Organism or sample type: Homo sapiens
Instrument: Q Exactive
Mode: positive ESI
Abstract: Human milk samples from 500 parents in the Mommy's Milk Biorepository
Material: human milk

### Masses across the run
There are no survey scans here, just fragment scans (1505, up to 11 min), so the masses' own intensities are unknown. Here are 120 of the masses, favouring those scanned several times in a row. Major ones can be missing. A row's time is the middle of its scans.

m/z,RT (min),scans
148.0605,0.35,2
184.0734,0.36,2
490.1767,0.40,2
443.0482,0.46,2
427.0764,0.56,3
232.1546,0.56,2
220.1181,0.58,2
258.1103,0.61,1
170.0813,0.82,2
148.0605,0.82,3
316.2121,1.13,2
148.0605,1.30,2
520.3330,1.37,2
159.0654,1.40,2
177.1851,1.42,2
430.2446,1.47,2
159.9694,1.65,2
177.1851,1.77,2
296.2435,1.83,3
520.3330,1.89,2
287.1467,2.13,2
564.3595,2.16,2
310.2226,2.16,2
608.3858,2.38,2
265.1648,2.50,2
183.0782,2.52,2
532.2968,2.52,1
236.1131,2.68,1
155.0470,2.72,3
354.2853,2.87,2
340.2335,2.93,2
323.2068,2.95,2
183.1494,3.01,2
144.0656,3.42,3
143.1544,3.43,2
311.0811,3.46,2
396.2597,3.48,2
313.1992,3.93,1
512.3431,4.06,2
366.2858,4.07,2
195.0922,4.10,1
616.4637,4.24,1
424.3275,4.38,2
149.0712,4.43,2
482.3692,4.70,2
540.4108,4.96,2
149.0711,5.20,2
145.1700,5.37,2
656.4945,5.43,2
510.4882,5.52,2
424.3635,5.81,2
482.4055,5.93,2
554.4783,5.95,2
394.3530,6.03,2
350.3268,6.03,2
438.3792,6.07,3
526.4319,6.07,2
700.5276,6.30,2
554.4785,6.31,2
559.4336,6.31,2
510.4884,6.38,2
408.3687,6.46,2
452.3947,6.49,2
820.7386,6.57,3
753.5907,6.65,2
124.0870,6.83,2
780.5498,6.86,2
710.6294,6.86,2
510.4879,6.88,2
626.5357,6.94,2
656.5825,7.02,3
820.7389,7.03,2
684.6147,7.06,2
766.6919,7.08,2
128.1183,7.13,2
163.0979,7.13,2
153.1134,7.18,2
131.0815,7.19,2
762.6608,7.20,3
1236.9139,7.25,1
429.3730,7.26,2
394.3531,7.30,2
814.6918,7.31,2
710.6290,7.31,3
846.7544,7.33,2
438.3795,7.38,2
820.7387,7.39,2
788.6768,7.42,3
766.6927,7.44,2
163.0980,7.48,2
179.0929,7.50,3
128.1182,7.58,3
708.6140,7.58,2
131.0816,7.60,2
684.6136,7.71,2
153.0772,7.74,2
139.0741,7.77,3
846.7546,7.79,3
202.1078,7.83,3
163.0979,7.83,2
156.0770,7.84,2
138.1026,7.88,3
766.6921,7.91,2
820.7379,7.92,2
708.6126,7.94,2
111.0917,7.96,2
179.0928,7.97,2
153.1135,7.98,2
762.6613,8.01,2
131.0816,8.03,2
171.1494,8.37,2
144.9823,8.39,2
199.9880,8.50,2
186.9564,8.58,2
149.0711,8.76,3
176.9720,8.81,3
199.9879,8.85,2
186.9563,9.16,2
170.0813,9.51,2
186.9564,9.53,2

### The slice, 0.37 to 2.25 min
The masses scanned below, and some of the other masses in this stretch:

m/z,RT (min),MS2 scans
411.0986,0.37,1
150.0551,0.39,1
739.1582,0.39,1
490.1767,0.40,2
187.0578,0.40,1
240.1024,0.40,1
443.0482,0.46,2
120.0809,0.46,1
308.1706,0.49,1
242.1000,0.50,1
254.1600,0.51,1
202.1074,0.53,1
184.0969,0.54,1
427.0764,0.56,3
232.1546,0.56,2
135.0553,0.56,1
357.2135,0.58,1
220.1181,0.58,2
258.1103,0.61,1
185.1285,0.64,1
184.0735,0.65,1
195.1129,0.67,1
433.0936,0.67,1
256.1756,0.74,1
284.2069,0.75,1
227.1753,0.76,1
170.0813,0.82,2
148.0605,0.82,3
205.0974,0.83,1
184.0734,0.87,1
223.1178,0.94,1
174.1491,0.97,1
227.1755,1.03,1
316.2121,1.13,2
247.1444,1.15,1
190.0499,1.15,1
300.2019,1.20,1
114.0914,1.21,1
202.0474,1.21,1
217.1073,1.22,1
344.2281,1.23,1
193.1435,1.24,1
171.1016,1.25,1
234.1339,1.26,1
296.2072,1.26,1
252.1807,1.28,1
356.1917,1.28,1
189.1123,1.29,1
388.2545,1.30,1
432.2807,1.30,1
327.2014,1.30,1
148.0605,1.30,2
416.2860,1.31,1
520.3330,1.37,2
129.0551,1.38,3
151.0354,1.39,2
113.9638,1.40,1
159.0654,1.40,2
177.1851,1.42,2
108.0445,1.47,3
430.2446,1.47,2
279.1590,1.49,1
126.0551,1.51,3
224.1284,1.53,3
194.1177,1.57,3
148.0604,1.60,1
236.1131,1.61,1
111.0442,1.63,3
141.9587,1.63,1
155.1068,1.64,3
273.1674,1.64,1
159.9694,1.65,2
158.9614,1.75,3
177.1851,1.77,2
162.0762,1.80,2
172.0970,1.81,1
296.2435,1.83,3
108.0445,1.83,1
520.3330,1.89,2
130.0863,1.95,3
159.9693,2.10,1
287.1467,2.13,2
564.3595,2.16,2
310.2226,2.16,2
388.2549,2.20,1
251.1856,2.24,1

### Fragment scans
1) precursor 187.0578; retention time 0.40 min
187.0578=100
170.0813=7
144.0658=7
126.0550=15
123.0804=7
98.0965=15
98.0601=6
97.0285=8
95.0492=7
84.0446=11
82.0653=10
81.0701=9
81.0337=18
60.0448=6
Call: Tentative composition C6H12NaO5+. This ion alone may not settle the call.

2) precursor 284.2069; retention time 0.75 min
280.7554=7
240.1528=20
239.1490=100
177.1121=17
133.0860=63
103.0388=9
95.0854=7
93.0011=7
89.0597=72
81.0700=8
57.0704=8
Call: [M+NH4]+ of C12H26O6; best candidate, uncertain: 3,6,9,12,15-Pentaoxaheptadecan-1-ol, CCOCCOCCOCCOCCOCCO. Likely class: Organooxygen compounds.
Peaks:
57.0704 C4H9+
81.0700 C6H9+
89.0597 C4H9O2+
95.0854 C7H11+
103.0388 C4H7O3+
133.0860 C6H13O3+
239.1490 C10H23O6+ loss of C2H7N
Ranked candidates for C12H26O6 [M+NH4]+:
0.53 3,6,9,12,15-Pentaoxaheptadecan-1-ol, CCOCCOCCOCCOCCOCCO
0.47 other

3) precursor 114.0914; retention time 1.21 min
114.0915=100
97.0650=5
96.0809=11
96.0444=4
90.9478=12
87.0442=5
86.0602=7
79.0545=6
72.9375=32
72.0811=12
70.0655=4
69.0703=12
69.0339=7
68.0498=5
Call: Likely formula C6H11NO ([M+H]+, ion C6H12NO+).
Peaks:
68.0498 C4H6N+ loss of C2H6O
69.0339 C4H5O+ loss of C2H7N
69.0703 C5H9+ loss of CH3NO
70.0655 C4H8N+ loss of C2H4O
72.0811 C4H10N+ loss of C2H2O
79.0545 C6H7+ loss of H2O + NH3
86.0602 C4H8NO+ loss of C2H4
96.0809 C6H10N+ loss of H2O
97.0650 C6H9O+ loss of NH3
114.0915 C6H12NO+ precursor
Ranked candidates for C6H11NO [M+H]+:
0.13 Caprolactam, OC1=NCCCCC1
0.05 3-iminohexan-2-one, CCCC(=N)C(C)=O
0.82 other

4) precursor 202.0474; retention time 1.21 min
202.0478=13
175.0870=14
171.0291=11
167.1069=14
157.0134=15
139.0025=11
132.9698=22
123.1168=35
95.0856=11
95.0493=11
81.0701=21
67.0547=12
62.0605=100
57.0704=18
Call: Tentative composition C9H9NNaO3+. This ion alone may not settle the call.

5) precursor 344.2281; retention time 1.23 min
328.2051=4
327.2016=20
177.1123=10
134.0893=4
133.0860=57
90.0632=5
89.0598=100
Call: [M+NH4]+ of C14H30O8; best candidate, uncertain: heptaethylene glycol, OCCOCCOCCOCCOCCOCCOCCO. Likely class: Organooxygen compounds.
Peaks:
89.0598 C4H9O2+
133.0860 C6H13O3+
177.1123 C8H17O4+
327.2016 C14H31O8+ loss of NH3
Ranked candidates for C14H30O8 [M+NH4]+:
0.61 heptaethylene glycol, OCCOCCOCCOCCOCCOCCOCCO
0.39 other

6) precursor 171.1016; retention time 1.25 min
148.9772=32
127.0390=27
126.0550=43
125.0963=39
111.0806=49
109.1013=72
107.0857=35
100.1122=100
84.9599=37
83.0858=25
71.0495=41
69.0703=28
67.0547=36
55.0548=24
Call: Likely formula C9H14O3 ([M+H]+, ion C9H15O3+).
Peaks:
55.0548 C4H7+
67.0547 C5H7+
69.0703 C5H9+
71.0495 C4H7O+
83.0858 C6H11+ loss of C3H4O3
107.0857 C8H11+ loss of CH2O2 + H2O
109.1013 C8H13+ loss of CH2O3
111.0806 C7H11O+ loss of C2H4O2
125.0963 C8H13O+ loss of CH2O2
127.0390 C6H7O3+ loss of C3H8

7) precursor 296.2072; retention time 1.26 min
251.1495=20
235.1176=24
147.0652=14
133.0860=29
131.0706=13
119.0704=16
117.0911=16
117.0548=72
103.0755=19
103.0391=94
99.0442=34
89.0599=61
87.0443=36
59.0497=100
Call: Tentative composition C13H30NO6+.
Peaks:
59.0497 C3H7O+
87.0443 C4H7O2+
89.0599 C4H9O2+
99.0442 C5H7O2+
103.0391 C4H7O3+
103.0755 C5H11O2+
117.0548 C5H9O3+
117.0911 C6H13O2+
119.0704 C5H11O3+
131.0706 C6H11O3+
133.0860 C6H13O3+
147.0652 C6H11O4+
251.1495 C11H23O6+ loss of C2H7N

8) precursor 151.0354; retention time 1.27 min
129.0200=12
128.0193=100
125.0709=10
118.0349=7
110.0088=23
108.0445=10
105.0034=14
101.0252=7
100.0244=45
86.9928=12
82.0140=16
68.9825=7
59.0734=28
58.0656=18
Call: Reads as magnesium adduct ion (MgC5H7N2O2+). A better scan would help confirm this.

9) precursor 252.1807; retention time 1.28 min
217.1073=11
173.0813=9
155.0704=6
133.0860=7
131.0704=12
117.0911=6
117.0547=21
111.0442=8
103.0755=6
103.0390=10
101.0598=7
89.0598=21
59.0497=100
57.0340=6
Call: Tentative composition C11H26NO5+.
Peaks:
57.0340 C3H5O+
59.0497 C3H7O+
89.0598 C4H9O2+
101.0598 C5H9O2+
103.0390 C4H7O3+
103.0755 C5H11O2+
111.0442 C6H7O2+
117.0547 C5H9O3+
117.0911 C6H13O2+
131.0704 C6H11O3+
133.0860 C6H13O3+

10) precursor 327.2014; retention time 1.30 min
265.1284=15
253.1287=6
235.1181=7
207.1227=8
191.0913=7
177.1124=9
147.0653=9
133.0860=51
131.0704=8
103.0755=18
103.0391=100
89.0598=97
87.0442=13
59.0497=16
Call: Elutes with scan 5, and the two masses fit one molecule, C14H30O8, as [M+NH4]+ there and [M+H]+ here. Likely heptaethylene glycol, OCCOCCOCCOCCOCCOCCOCCO (C14H30O8, [M+H]+). Likely class: Organooxygen compounds.
Peaks:
59.0497 C3H7O+
87.0442 C4H7O2+
89.0598 C4H9O2+ from *CCOCCO
103.0391 C4H7O3+
103.0755 C5H11O2+
131.0704 C6H11O3+
133.0860 C6H13O3+ from *CCOCCOCCO
147.0653 C6H11O4+
177.1124 C8H17O4+ from *CCOCCOCCOCCO
207.1227 C9H19O5+ from *COCCOCCOCCOCCO
253.1287 C10H21O7+ loss of C4H10O
265.1284 C11H21O7+
Ranked candidates for C14H30O8 [M+H]+:
0.78 heptaethylene glycol, OCCOCCOCCOCCOCCOCCOCCO
0.03 COCOCCOCCOCCOCCOCCOCCO (in silico)
0.19 other

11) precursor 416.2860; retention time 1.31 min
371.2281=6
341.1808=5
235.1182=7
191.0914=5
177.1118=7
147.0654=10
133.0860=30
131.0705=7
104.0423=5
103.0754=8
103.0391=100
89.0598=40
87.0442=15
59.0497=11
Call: Likely formula C18H38O9 ([M+NH4]+, ion C18H42NO9+). Likely class: Organooxygen compounds.
Peaks:
59.0497 C3H7O+
87.0442 C4H7O2+
89.0598 C4H9O2+
103.0391 C4H7O3+
103.0754 C5H11O2+
131.0705 C6H11O3+
133.0860 C6H13O3+
147.0654 C6H11O4+
177.1118 C8H17O4+
191.0914 C8H15O5+
371.2281 C16H35O9+ loss of C2H7N

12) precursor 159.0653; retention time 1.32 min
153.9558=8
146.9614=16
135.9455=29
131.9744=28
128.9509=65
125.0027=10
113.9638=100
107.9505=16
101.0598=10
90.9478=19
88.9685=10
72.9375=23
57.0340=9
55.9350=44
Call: Tentative composition C7H11O4+. Possibly formed in the source. Some main peaks are unassigned, so the spectrum may be mixed.

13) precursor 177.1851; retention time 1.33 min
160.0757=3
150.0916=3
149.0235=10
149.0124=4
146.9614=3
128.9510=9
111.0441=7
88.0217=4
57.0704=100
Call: Tentative composition C10H25O2+.
Peaks:
57.0704 C4H9+

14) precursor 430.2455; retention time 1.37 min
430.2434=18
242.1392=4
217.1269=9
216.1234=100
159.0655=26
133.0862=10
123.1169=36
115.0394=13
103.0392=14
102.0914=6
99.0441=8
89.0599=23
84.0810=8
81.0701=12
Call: Likely COC(=O)CCC(=O)OCCN1C(C)(C)CC(OC(=O)CCC(=O)OC)CC1(C)C (C21H35NO8, [M+H]+). Likely class: Carboxylic acids and derivatives.
Peaks:
81.0701 C6H9+
84.0810 C5H10N+ tetrahydropyridinium (piperidine type)
89.0599 C4H9O2+ from *CCC(=O)OC
99.0441 C5H7O2+
102.0914 C5H12NO+
103.0392 C4H7O3+
115.0394 C5H7O3+ from *C(=O)CCC(=O)OC
123.1169 C9H15+
133.0862 C6H13O3+
159.0655 C7H11O4+ from *CCOC(=O)CCC(=O)OC
216.1234 C10H18NO4+
242.1392 C12H20NO4+
430.2434 C21H36NO8+ precursor
Ranked candidates for C21H35NO8 [M+H]+:
0.76 COC(=O)CCC(=O)OCCN1C(C)(C)CC(OC(=O)CCC(=O)OC)CC1(C)C
0.24 other

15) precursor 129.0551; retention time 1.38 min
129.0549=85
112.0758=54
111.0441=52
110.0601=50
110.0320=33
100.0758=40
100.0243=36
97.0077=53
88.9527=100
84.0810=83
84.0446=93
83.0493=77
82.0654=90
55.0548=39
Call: Precursor loses H2O to 111.0441, CH2O2 to 83.0493, C2H2O3 to 55.0548. Fragments with one fitting formula: 111.0441 C6H7O2+, 84.0446 C4H6NO+, 83.0493 C5H7O+. Often a marker: 84.0446 (glutamate or glutamine fragment); isomers are possible.

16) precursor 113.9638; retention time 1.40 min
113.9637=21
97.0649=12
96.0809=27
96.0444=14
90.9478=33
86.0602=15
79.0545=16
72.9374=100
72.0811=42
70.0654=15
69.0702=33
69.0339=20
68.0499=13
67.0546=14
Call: Reads as iron adduct ion (FeC2H4NO+). A better scan would help confirm this.

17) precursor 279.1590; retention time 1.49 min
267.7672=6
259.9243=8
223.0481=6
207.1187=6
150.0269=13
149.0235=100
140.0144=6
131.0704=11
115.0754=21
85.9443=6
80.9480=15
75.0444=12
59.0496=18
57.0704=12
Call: Likely formula C16H22O4 ([M+H]+, ion C16H23O4+). Likely class: Benzene and substituted derivatives.
Peaks:
57.0704 C4H9+
59.0496 C3H7O+
75.0444 C3H7O2+
115.0754 C6H11O2+
131.0704 C6H11O3+
149.0235 C8H5O3+
Ranked candidates for C16H22O4 [M+H]+:
0.23 Dibutyl phthalate, CCCCOC(=O)c1ccccc1C(=O)OCCCC
0.07 O=C1CCC2(CC1)OOC1(O2)C2CC3CC(C2)CC1C3
0.03 Diisobutyl phthalate, CC(C)COC(=O)c1ccccc1C(=O)OCC(C)C
0.67 other

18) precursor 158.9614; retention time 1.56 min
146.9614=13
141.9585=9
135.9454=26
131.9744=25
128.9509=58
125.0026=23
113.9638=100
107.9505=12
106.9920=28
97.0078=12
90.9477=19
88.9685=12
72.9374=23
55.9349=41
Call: Likely salt cluster ion.

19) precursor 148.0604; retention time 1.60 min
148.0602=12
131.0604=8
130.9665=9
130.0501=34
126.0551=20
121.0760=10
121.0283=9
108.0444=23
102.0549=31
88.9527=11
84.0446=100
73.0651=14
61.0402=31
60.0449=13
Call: [M+H]+ of C5H9NO4: glutamic acid, NC(CCC(=O)O)C(=O)O. Likely class: Carboxylic acids and derivatives.
Peaks:
60.0449 C2H6NO+ loss of C3H4O3
73.0651 C4H9O+ loss of CHNO3
84.0446 C4H6NO+ loss of CH2O2 + H2O
102.0549 C4H8NO2+ loss of CH2O2
130.0501 C5H8NO3+ loss of H2O
148.0602 C5H10NO4+ precursor
Ranked candidates for C5H9NO4 [M+H]+:
0.92 glutamic acid, NC(CCC(=O)O)C(=O)O
0.08 other

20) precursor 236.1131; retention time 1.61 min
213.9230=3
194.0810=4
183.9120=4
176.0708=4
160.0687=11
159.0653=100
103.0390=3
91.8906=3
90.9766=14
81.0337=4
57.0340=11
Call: Likely triacetin, CC(=O)OCC(COC(C)=O)OC(C)=O (C9H14O6, [M+NH4]+).
Peaks:
57.0340 C3H5O+
159.0653 C7H11O4+ loss of C2H7NO2
Ranked candidates for C9H14O6 [M+NH4]+:
0.86 triacetin, CC(=O)OCC(COC(C)=O)OC(C)=O
0.14 other

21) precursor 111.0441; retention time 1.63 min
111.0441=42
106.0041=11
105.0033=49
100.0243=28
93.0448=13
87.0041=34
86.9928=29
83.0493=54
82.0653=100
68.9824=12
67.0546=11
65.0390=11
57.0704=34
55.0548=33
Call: Likely formula C6H6O2 ([M+H]+, ion C6H7O2+).

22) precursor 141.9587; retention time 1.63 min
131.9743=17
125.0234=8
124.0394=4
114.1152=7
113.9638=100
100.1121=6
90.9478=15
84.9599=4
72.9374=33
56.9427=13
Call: Likely inorganic or metal-containing ion.

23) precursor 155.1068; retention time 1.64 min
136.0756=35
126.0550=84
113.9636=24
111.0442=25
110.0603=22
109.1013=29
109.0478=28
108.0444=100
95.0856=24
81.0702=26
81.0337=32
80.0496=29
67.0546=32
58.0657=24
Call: Likely formula C9H14O2 ([M+H]+, ion C9H15O2+). Some main peaks are unassigned, so the spectrum may be mixed.

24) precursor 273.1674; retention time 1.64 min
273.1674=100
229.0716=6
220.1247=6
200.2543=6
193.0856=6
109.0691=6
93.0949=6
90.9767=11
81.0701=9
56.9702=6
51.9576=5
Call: Tentative composition C12H26NaO5+. This ion alone may not settle the call.

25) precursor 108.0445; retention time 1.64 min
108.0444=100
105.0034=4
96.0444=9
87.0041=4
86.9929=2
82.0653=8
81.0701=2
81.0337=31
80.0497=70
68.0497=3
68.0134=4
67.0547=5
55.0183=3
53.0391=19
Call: The ion is C6H6NO+.
Peaks:
53.0391 C4H5+ loss of C2HNO
55.0183 C3H3O+ loss of C3H3N
68.0134 C3H2NO+ loss of C3H4
80.0497 C5H6N+ loss of CO
81.0337 C5H5O+ loss of HCN
108.0444 C6H6NO+ precursor
Ranked candidates:
0.18 3-amino-4-hydroxycyclohexa-2,5-dien-1-one, NC1=CC(=O)C=CC1O as [M+H-H2O]+
0.05 Pyridine-3-carbaldehyde, O=Cc1cccnc1 as [M+H]+
0.77 other

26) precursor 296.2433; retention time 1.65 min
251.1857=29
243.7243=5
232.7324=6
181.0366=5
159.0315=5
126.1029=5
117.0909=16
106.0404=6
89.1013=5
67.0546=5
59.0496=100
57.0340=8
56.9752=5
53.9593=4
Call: Tentative composition C14H34NO5+.
Peaks:
57.0340 C3H5O+
59.0496 C3H7O+
67.0546 C5H7+
117.0909 C6H13O2+
251.1857 C12H27O5+ loss of C2H7N
Ranked candidates for C14H30O5 [M+NH4]+:
0.27 CCOCC(C)OCC(C)OCC(C)OCC(C)O
0.08 2-[2-[2-(2-ethoxypropoxy)propoxy]propoxy]propan-1-ol, CCOC(C)COC(C)COC(C)COC(C)CO
0.03 CCOCCCOCCCOCCCOCCCO (in silico)
0.62 other

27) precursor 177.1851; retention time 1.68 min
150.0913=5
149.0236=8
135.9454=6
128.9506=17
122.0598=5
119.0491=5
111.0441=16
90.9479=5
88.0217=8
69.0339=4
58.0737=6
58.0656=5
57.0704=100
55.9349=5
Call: Tentative composition C10H25O2+.
Peaks:
57.0704 C4H9+

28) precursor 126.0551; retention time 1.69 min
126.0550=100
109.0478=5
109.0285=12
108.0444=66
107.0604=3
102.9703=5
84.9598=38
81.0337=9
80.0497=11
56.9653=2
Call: Likely formula C6H7NO2 ([M+H]+, ion C6H8NO2+). Likely class: Phenols.
Peaks:
80.0497 C5H6N+ loss of CH2O2
81.0337 C5H5O+ loss of CH3NO
108.0444 C6H6NO+ loss of H2O
109.0285 C6H5O2+ loss of NH3
126.0550 C6H8NO2+ precursor
Ranked candidates for C6H7NO2 [M+H]+:
0.11 4-aminobenzene-1,3-diol, Nc1ccc(O)cc1O
0.11 4-Aminocatechol, Nc1ccc(O)c(O)c1
0.07 3-aminobenzene-1,2-diol, Nc1cccc(O)c1O
0.05 2-aminobenzene-1,3-diol, Nc1c(O)cccc1O
0.04 aminohydroquinone, Nc1cc(O)ccc1O
0.62 other

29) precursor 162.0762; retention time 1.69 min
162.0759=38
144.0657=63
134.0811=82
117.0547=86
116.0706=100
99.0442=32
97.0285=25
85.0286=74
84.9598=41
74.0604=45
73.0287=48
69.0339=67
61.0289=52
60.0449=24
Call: The ion is C6H12NO4+.
Peaks:
60.0449 C2H6NO+
61.0289 C2H5O2+
69.0339 C4H5O+ loss of C2H7NO3
73.0287 C3H5O2+ loss of C3H7NO2
74.0604 C3H8NO+ loss of C3H4O3
85.0286 C4H5O2+ loss of C2H7NO2
97.0285 C5H5O2+
99.0442 C5H7O2+ loss of CH5NO2
116.0706 C5H10NO2+ loss of CH2O2
117.0547 C5H9O3+ loss of CH3NO
134.0811 C5H12NO3+ loss of CO
144.0657 C6H10NO3+ loss of H2O
162.0759 C6H12NO4+ precursor

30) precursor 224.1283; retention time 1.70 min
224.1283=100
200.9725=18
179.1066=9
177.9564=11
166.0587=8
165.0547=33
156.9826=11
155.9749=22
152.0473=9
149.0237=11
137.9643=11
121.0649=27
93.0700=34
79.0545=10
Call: The ion is C12H18NO3+.
Peaks:
79.0545 C6H7+
93.0700 C7H9+
121.0649 C8H9O+
152.0473 C8H8O3+•
165.0547 C9H9O3+ loss of C3H9N
179.1066 C11H15O2+ loss of CH3NO
224.1283 C12H18NO3+ precursor

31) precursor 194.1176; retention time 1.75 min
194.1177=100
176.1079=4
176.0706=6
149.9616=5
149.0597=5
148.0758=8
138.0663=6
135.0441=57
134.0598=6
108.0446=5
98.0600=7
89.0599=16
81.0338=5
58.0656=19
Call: The ion is C11H16NO2+.
Peaks:
58.0656 C3H8N+
81.0338 C5H5O+
98.0600 C5H8NO+ loss of C6H8O
108.0446 C6H6NO+ loss of C5H10O
134.0598 C8H8NO+ loss of C3H8O
135.0441 C8H7O2+ loss of C3H9N
148.0758 C9H10NO+ loss of C2H6O
149.0597 C9H9O2+ loss of C2H7N
176.1079 C11H14NO+ loss of H2O
194.1177 C11H16NO2+ precursor
Ranked candidates:
0.22 (3-carboxyphenyl)methyl-trimethylazanium, C[N+](C)(C)Cc1cccc(C(=O)O)c1 as [M]+
0.15 (4-carboxyphenyl)methyl-trimethylazanium, C[N+](C)(C)Cc1ccc(C(=O)O)cc1 as [M]+
0.08 1,3-Benzodioxolylbutanamine, CCC(N)Cc1ccc2c(c1)OCO2 as [M+H]+
0.03 C[N+](C)(C)Cc1ccc2c(c1)OCO2 as [M]+ (in silico)
0.52 other

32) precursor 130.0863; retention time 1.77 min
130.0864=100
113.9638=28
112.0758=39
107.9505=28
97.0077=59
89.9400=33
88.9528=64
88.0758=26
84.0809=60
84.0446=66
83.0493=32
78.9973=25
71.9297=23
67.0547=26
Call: The ion is C6H12NO2+.
Peaks:
67.0547 C5H7+ loss of CH5NO2
83.0493 C5H7O+ loss of CH5NO
84.0446 C4H6NO+ loss of C2H6O
84.0809 C5H10N+ loss of CH2O2
88.0758 C4H10NO+ loss of C2H2O
112.0758 C6H10NO+ loss of H2O
130.0864 C6H12NO2+ precursor
Ranked candidates for C6H11NO2 [M+H]+:
0.25 Nipecotic acid, O=C(O)C1CCCNC1
0.05 Isonipecotic acid, O=C(O)C1CCNCC1
0.04 4-(2-hydroxyethyl)-3-methylazetidin-2-one, CC1C(=O)NC1CCO
0.66 other

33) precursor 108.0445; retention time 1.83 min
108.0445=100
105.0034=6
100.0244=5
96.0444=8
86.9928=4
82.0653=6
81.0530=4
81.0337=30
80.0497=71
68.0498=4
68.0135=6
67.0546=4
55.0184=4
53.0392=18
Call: The ion is C6H6NO+.
Peaks:
53.0392 C4H5+ loss of C2HNO
55.0184 C3H3O+ loss of C3H3N
68.0135 C3H2NO+ loss of C3H4
80.0497 C5H6N+ loss of CO
81.0337 C5H5O+ loss of HCN
108.0445 C6H6NO+ precursor
Ranked candidates:
0.18 3-amino-4-hydroxycyclohexa-2,5-dien-1-one, NC1=CC(=O)C=CC1O as [M+H-H2O]+
0.05 Pyridine-3-carbaldehyde, O=Cc1cccnc1 as [M+H]+
0.77 other

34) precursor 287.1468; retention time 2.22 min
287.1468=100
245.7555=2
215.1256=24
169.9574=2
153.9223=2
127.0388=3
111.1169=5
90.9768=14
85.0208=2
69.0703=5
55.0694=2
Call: Likely formula C12H24O6 ([M+Na]+, ion C12H24NaO6+). A better scan would help confirm this.
Peaks:
69.0703 C5H9+
111.1169 C8H15+
127.0388 C6H7O3+
215.1256 C9H20NaO4+ loss of C3H4O2
287.1468 C12H24NaO6+ precursor
Ranked candidates for C12H24O6 [M+Na]+:
0.28 3-[2-[2-(2-propoxyethoxy)ethoxy]ethoxy]propanoic acid, CCCOCCOCCOCCOCCC(=O)O
0.72 other

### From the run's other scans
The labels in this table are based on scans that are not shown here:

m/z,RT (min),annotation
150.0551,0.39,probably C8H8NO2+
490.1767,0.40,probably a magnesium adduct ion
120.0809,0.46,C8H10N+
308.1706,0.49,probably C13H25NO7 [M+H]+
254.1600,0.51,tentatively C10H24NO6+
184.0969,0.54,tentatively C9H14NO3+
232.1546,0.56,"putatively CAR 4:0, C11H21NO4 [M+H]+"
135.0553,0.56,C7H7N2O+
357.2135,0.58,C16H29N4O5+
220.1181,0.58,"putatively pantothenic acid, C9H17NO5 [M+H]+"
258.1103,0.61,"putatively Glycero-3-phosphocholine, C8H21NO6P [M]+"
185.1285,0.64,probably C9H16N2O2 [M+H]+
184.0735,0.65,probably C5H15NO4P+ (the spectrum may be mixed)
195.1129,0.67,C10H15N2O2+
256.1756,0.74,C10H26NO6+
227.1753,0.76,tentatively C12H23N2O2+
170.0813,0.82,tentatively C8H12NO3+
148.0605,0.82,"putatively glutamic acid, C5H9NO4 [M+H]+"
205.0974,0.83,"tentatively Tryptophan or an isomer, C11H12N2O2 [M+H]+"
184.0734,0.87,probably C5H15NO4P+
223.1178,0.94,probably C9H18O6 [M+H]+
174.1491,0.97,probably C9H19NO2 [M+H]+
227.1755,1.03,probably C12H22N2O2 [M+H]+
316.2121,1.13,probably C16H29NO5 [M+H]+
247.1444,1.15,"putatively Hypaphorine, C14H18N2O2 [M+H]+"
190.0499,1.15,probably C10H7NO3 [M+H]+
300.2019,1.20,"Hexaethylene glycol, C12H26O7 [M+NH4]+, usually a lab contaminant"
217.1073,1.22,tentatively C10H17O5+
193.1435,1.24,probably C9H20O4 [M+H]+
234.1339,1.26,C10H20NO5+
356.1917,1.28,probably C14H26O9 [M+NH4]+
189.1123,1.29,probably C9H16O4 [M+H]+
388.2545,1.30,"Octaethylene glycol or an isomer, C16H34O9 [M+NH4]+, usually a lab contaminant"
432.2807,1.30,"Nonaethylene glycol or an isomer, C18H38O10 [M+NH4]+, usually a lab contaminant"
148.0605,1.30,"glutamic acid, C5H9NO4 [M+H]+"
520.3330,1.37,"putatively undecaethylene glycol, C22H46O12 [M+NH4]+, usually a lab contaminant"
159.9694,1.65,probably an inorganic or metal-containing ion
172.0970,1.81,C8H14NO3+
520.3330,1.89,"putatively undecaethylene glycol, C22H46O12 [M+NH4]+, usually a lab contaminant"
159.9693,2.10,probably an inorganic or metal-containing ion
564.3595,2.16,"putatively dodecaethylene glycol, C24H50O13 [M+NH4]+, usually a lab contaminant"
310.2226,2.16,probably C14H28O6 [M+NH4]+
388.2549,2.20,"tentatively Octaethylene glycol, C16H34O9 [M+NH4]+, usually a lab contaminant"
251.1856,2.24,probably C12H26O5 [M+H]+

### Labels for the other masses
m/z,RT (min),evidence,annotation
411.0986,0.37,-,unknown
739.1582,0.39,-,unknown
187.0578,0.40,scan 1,tentatively C6H12NaO5+
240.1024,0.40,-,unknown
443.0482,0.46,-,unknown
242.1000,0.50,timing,probably [M+Na]+ of the molecule that gives 220.1181 (putatively pantothenic acid)
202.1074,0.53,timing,probably [M+H-H2O]+ of the molecule that gives 220.1181 (putatively pantothenic acid)
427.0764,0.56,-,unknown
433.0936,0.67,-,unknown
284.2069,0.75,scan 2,"tentatively 3,6,9,12,15-Pentaoxaheptadecan-1-ol, C12H26O6 [M+NH4]+, usually a lab contaminant"
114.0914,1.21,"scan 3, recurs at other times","probably C6H11NO [M+H]+ (perhaps background, or a peak's tail)"
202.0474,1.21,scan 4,tentatively C9H9NNaO3+
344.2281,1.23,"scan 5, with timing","probably [M+NH4]+ of the molecule that gives 327.2014 (likely heptaethylene glycol), usually a lab contaminant"
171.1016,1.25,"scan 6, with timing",probably [M+H-H2O]+ of the molecule that gives 189.1123 (C9H16O4)
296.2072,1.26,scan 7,tentatively C13H30NO6+
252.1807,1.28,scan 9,tentatively C11H26NO5+
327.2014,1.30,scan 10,"likely heptaethylene glycol, C14H30O8 [M+H]+, usually a lab contaminant"
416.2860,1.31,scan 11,probably C18H38O9 [M+NH4]+
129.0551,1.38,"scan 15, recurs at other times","unknown (perhaps background, or a peak's tail)"
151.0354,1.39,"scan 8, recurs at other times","probably a magnesium adduct ion (perhaps background, or a peak's tail)"
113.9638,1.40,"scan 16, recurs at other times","probably an iron adduct ion (perhaps background, or a peak's tail)"
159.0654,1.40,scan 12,tentatively C7H11O4+ (the spectrum may be mixed)
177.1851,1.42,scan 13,tentatively C10H25O2+
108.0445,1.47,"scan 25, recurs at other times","C6H6NO+ (perhaps background, or a peak's tail)"
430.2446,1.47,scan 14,"likely COC(=O)CCC(=O)OCCN1C(C)(C)CC(OC(=O)CCC(=O)OC)CC1(C)C, C21H35NO8 [M+H]+, usually a lab contaminant"
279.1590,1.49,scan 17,probably C16H22O4 [M+H]+
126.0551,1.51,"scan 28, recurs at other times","probably C6H7NO2 [M+H]+ (perhaps background, or a peak's tail)"
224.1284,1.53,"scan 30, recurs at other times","C12H18NO3+ (perhaps background, or a peak's tail)"
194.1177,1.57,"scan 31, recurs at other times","C11H16NO2+ (perhaps background, or a peak's tail)"
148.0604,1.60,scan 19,"glutamic acid, C5H9NO4 [M+H]+"
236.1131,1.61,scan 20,"likely triacetin, C9H14O6 [M+NH4]+"
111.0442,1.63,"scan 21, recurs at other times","probably C6H6O2 [M+H]+ (perhaps background, or a peak's tail)"
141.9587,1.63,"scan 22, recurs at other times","probably an inorganic or metal-containing ion (perhaps background, or a peak's tail)"
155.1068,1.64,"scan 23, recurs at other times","probably C9H14O2 [M+H]+ (the spectrum may be mixed) (perhaps background, or a peak's tail)"
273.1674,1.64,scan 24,tentatively C12H26NaO5+
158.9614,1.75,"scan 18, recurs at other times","probably a salt cluster ion (perhaps background, or a peak's tail)"
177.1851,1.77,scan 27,tentatively C10H25O2+
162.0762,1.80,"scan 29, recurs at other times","C6H12NO4+ (perhaps background, or a peak's tail)"
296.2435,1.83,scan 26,tentatively C14H34NO5+
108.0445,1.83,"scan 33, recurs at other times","C6H6NO+ (perhaps background, or a peak's tail)"
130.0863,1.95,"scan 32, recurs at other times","C6H12NO2+ (perhaps background, or a peak's tail)"
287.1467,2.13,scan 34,probably C12H24O6 [M+Na]+

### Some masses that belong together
- At 0.58 min, 3 masses probably come from one molecule, putatively pantothenic acid (C9H17NO5): 220.1181 [M+H]+, 242.1000 [M+Na]+ and 202.1074 [M+H-H2O]+.
- At 1.29 min, 2 masses probably come from one molecule, C9H16O4: 189.1123 [M+H]+ and 171.1016 [M+H-H2O]+.
- At 1.30 min, 2 masses probably come from one molecule, likely heptaethylene glycol (C14H30O8), usually a lab contaminant: 327.2014 [M+H]+ and 344.2281 [M+NH4]+.